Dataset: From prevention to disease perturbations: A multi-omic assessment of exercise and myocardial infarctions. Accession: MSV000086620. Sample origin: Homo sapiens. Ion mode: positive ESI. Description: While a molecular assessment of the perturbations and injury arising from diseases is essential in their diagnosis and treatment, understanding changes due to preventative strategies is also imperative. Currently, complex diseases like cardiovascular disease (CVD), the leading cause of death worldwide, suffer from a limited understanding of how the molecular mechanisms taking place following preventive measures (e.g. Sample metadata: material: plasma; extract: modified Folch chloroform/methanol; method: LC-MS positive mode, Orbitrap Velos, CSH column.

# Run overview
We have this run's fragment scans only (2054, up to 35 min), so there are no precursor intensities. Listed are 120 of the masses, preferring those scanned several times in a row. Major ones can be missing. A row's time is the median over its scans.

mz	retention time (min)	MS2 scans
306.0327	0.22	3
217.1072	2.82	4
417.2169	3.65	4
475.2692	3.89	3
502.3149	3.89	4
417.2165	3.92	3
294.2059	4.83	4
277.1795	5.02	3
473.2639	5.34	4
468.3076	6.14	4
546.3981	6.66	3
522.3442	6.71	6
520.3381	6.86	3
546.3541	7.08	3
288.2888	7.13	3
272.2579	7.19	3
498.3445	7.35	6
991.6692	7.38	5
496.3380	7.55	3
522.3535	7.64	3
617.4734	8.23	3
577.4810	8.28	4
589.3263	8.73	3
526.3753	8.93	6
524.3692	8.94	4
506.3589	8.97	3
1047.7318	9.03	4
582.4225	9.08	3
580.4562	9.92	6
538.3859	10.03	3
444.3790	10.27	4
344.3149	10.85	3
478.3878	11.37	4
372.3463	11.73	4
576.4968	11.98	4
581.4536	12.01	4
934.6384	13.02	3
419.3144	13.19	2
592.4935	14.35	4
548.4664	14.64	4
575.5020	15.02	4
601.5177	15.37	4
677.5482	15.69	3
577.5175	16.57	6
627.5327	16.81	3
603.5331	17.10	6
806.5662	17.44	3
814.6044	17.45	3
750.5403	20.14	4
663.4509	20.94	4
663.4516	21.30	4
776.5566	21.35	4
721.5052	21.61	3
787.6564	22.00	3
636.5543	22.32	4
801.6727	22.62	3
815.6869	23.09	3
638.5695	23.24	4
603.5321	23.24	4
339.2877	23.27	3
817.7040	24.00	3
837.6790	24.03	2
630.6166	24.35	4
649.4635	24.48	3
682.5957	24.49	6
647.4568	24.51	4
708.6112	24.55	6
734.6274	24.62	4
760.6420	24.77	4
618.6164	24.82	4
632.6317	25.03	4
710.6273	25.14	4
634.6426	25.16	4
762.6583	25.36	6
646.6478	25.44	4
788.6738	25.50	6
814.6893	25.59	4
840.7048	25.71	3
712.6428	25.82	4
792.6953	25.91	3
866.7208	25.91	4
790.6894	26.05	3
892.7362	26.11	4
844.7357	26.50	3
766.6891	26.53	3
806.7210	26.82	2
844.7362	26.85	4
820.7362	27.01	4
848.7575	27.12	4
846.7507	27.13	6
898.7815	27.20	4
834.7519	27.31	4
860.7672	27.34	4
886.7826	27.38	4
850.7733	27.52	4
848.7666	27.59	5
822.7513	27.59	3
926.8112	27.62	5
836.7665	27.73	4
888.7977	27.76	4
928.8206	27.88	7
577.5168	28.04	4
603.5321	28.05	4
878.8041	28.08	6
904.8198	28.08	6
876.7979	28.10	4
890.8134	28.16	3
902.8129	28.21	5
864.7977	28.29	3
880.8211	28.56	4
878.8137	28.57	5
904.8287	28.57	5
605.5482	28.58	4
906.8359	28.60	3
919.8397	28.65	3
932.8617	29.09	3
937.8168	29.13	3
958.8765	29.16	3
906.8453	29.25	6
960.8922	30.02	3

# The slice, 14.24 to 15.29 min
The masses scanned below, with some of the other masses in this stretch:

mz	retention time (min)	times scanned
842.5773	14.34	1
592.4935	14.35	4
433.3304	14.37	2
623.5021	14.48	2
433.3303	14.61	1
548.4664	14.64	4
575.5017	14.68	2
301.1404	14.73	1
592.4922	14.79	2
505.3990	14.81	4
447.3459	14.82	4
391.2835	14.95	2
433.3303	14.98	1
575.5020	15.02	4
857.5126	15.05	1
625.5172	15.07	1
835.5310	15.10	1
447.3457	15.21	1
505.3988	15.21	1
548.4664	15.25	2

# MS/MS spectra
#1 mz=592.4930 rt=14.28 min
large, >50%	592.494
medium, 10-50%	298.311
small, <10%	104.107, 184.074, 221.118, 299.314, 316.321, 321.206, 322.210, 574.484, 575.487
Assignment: Formula only (level 4): C36H65NO5, [M+H]+.
Peak formulas, by exact mass:
104.107: C5H14NO+
298.311: C19H40NO+
321.206: C19H29O4+
574.484: C36H64NO4+ (loss of H2O)
592.494: C36H66NO5+ (precursor)

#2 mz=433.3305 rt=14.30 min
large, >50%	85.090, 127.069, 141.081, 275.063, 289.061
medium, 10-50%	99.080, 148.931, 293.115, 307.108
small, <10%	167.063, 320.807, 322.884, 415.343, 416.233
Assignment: Best ion formula, uncertain: C27H45O4+. A better scan would help confirm this. Some main peaks are unassigned, so the spectrum may be mixed.

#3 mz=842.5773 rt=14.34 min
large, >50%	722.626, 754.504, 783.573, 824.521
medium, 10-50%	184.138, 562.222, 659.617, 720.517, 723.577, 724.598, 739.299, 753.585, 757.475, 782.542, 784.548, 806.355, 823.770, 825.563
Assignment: Best ion formula, uncertain: C50H76N5O6+. This ion alone may not settle the call.

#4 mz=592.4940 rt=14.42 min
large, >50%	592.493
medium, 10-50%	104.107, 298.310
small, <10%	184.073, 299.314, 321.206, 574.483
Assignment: Losses from the precursor: H2O to 574.483. Tentative formulas, best first: C36H66NO5+, score 0.77. The first would be C36H65NO5 as [M+H]+. If C36H66NO5+: assigned ions: 574.483 C36H64NO4+, 321.206 C19H29O4+, 298.310 C19H40NO+, 104.107 C5H14NO+.

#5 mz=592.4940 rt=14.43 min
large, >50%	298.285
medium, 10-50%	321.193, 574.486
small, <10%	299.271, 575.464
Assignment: Losses from the precursor: H2O to 574.486.

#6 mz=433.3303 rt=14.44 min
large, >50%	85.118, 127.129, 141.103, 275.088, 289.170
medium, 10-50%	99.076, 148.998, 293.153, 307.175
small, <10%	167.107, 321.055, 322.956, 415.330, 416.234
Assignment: Best ion formula, uncertain: C27H45O4+. A better scan would help confirm this. Some main peaks are unassigned, so the spectrum may be mixed.

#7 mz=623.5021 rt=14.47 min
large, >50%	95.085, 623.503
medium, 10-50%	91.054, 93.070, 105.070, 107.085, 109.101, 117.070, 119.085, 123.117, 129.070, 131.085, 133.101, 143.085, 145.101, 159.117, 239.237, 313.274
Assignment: Ion C41H67O4+, likely [M+H-H2O]+ of C41H68O5; structure open. Estimated probability 0.96. Class: Glycerolipids.
Peak formulas, by exact mass:
91.054: C7H7+
93.070: C7H9+
95.085: C7H11+
105.070: C8H9+
107.085: C8H11+
109.101: C8H13+
117.070: C9H9+
119.085: C9H11+
123.117: C9H15+
129.070: C10H9+
131.085: C10H11+
133.101: C10H13+
143.085: C11H11+
145.101: C11H13+
159.117: C12H15+
239.237: C16H31O+
313.274: C19H37O3+
623.503: C41H67O4+ (precursor)

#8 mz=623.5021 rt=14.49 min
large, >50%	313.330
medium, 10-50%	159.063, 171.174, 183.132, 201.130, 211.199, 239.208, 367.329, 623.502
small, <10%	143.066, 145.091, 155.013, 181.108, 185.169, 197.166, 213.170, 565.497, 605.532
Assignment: The ion is C41H67O4+. A better scan would help confirm this. Some main peaks are unassigned, so the spectrum may be mixed.

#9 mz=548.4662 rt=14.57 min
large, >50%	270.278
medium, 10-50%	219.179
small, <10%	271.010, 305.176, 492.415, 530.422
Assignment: Tentative formulas, best first: C34H62NO4+, score 0.63.

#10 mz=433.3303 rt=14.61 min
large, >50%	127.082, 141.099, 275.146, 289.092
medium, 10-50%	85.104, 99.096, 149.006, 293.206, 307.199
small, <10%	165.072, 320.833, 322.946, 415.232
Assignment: Best ion formula, uncertain: C27H45O4+. A better scan would help confirm this. Some main peaks are unassigned, so the spectrum may be mixed.

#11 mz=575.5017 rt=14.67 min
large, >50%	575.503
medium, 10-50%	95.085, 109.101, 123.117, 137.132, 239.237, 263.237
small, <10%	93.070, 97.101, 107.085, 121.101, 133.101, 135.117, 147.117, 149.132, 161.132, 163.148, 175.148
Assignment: The ion is C37H67O4+. Estimated probability 0.99. Class: Glycerolipids.
Peak formulas, by exact mass:
93.070: C7H9+
95.085: C7H11+
97.101: C7H13+
107.085: C8H11+
109.101: C8H13+
121.101: C9H13+
123.117: C9H15+
133.101: C10H13+
135.117: C10H15+
137.132: C10H17+
147.117: C11H15+
149.132: C11H17+
161.132: C12H17+
163.148: C12H19+
175.148: C13H19+
239.237: C16H31O+
263.237: C18H31O+
575.503: C37H67O4+ (precursor)

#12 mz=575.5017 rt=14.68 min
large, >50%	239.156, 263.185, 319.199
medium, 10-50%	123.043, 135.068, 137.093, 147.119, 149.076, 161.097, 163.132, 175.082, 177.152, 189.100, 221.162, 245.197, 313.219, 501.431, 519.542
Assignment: The ion is C37H67O4+. A better scan would help confirm this. Some main peaks are unassigned, so the spectrum may be mixed.

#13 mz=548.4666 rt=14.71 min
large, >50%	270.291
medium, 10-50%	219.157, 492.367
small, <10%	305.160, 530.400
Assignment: Tentative formulas, best first: C34H62NO4+, score 0.22.

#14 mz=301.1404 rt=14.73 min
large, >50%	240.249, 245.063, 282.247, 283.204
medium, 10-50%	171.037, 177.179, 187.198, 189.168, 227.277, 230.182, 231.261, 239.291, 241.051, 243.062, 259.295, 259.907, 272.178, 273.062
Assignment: Best ion formula, uncertain: C16H22NaO4+. A better scan would help confirm this.

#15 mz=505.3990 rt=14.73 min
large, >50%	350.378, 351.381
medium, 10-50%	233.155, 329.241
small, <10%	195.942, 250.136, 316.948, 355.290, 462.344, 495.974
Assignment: Best ion formula, uncertain: C30H53N2O4+. A better scan would help confirm this. Estimated probability 0.71.
Peak formulas, by exact mass:
350.378: C24H48N+
Ranked candidates for C30H52N2O4 [M+H]+:
N-epsilon-Lithocholyllysine, CC(CCC(=O)NCCCCC(N)C(=O)O)C1CCC2C3CCC4CC(O)CCC4(C)C3CCC12C: 10%
something else: 90%

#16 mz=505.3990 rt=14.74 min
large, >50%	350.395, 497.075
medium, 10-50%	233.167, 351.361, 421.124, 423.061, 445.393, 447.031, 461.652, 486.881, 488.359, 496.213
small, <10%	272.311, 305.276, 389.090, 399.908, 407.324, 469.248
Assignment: Best ion formula, uncertain: C30H53N2O4+. A better scan would help confirm this. Some main peaks are unassigned, so the spectrum may be mixed.

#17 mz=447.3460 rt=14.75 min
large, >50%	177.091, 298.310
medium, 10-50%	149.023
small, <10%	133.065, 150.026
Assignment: Best ion formula, uncertain: C28H47O4+. A better scan would help confirm this.

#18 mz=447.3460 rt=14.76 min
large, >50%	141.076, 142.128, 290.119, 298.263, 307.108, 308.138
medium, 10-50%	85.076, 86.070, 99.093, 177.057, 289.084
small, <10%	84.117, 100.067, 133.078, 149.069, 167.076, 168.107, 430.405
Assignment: Best ion formula, uncertain: C28H47O4+. A better scan would help confirm this. Some main peaks are unassigned, so the spectrum may be mixed.

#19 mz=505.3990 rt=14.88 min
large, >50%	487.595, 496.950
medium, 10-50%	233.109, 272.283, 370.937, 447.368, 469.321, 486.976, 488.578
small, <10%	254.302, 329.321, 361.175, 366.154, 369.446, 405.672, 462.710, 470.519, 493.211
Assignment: Best ion formula, uncertain: C30H53N2O4+. A better scan would help confirm this. Some main peaks are unassigned, so the spectrum may be mixed.

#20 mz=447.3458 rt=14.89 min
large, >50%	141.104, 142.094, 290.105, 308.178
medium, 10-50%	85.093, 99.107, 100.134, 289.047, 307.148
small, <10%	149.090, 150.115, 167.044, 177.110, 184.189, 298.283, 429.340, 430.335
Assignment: The ion is C28H47O4+. A better scan would help confirm this. Some main peaks are unassigned, so the spectrum may be mixed.

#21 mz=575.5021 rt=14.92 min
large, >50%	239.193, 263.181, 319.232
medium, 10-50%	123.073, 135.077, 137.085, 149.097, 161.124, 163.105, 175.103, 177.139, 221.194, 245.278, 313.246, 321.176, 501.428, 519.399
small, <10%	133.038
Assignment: Best ion formula, uncertain: C37H67O4+. Some main peaks are unassigned, so the spectrum may be mixed.

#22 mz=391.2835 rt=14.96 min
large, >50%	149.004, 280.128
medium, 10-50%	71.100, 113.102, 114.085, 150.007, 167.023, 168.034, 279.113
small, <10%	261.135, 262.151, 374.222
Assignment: The ion is C24H39O4+. A better scan would help confirm this. Some main peaks are unassigned, so the spectrum may be mixed.

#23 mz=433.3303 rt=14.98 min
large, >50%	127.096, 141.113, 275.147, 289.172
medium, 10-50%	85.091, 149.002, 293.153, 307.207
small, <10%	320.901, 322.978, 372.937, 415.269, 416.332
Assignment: Best ion formula, uncertain: C27H45O4+. The call may need more than this one scan. Some main peaks are unassigned, so the spectrum may be mixed.

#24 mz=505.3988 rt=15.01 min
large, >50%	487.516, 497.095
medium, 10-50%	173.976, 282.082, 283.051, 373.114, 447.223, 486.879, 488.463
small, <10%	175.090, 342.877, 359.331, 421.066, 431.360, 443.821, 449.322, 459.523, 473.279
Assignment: Best ion formula, uncertain: C30H53N2O4+. A better scan would help confirm this. Some main peaks are unassigned, so the spectrum may be mixed.

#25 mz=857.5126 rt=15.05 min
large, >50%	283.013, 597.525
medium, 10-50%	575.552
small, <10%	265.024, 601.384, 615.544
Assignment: Probably PI 34:2, C43H79O13P, as [M+Na]+. Estimated probability 0.77.
Peak formulas, by exact mass:
597.525: C40H69O3+

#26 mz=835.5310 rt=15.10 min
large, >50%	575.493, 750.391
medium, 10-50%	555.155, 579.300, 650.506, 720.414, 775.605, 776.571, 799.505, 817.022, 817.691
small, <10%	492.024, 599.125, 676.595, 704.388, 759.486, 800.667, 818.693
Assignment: Comes out with scan 25, and the two masses fit one molecule, C43H79O13P, as [M+Na]+ there and [M+H]+ here. The ion is then C43H80O13P+.

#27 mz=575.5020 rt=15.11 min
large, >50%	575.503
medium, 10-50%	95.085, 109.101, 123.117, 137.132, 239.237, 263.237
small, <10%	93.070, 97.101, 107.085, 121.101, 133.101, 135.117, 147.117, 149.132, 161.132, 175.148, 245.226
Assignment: The ion is C37H67O4+. Estimated probability 0.99. Class: Glycerolipids.
Peak formulas, by exact mass:
93.070: C7H9+
95.085: C7H11+
97.101: C7H13+
107.085: C8H11+
109.101: C8H13+
121.101: C9H13+
123.117: C9H15+
133.101: C10H13+
135.117: C10H15+
137.132: C10H17+
147.117: C11H15+
149.132: C11H17+
161.132: C12H17+
175.148: C13H19+
239.237: C16H31O+
245.226: C18H29+
263.237: C18H31O+
575.503: C37H67O4+ (precursor)

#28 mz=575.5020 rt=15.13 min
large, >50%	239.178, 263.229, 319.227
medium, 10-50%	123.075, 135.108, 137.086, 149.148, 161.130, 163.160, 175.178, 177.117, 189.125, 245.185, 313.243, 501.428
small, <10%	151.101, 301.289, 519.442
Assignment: Best ion formula, uncertain: C37H67O4+.

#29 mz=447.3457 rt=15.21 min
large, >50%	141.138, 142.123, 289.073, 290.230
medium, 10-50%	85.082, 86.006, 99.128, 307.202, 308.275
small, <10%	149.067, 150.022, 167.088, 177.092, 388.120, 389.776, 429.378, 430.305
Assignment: Best ion formula, uncertain: C28H47O4+. A better scan would help confirm this. Some main peaks are unassigned, so the spectrum may be mixed.

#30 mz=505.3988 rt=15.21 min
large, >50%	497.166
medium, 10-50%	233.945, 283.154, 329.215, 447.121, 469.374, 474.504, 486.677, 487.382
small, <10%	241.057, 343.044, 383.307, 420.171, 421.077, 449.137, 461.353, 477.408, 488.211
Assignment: Reads as siloxane background ion. A better scan would help confirm this. Estimated probability 0.93.

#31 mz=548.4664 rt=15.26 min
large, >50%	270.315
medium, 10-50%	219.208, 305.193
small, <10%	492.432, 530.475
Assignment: Tentative formulas, best first: C34H62NO4+, score 0.52.

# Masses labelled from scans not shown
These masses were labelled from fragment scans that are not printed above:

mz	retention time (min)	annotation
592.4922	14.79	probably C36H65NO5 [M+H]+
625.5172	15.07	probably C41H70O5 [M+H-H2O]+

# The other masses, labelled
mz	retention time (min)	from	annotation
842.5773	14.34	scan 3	tentatively C50H76N5O6+
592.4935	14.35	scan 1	probably C36H65NO5 [M+H]+
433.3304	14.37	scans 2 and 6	tentatively C27H45O4+ (the spectrum may be mixed)
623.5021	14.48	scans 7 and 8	probably C41H68O5 [M+H-H2O]+
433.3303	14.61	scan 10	tentatively C27H45O4+ (the spectrum may be mixed)
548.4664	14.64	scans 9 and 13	unknown
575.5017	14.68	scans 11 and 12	C37H67O4+
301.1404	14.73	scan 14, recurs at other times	tentatively C16H22NaO4+ (perhaps background, or a peak's tail)
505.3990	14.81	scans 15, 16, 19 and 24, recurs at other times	tentatively C30H53N2O4+ (perhaps background, or a peak's tail)
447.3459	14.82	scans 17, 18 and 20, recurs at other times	tentatively C28H47O4+ (perhaps background, or a peak's tail)
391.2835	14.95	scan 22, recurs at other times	probably C24H39O4+ (the spectrum may be mixed) (perhaps background, or a peak's tail)
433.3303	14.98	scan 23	tentatively C27H45O4+ (the spectrum may be mixed)
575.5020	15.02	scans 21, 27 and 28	tentatively C37H67O4+ (the spectrum may be mixed)
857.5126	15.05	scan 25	likely PI 34:2, C43H79O13P [M+Na]+
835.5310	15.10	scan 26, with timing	probably [M+H]+ of the molecule that gives 857.5126 (likely PI 34:2)
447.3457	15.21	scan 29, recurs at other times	tentatively C28H47O4+ (the spectrum may be mixed) (perhaps background, or a peak's tail)
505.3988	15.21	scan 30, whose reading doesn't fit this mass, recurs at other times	unknown (perhaps background, or a peak's tail)
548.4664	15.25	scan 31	unknown

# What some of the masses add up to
- At 15.05 min, 2 masses probably come from one molecule, likely PI 34:2 (C43H79O13P): 857.5126 [M+Na]+ and 835.5310 [M+H]+.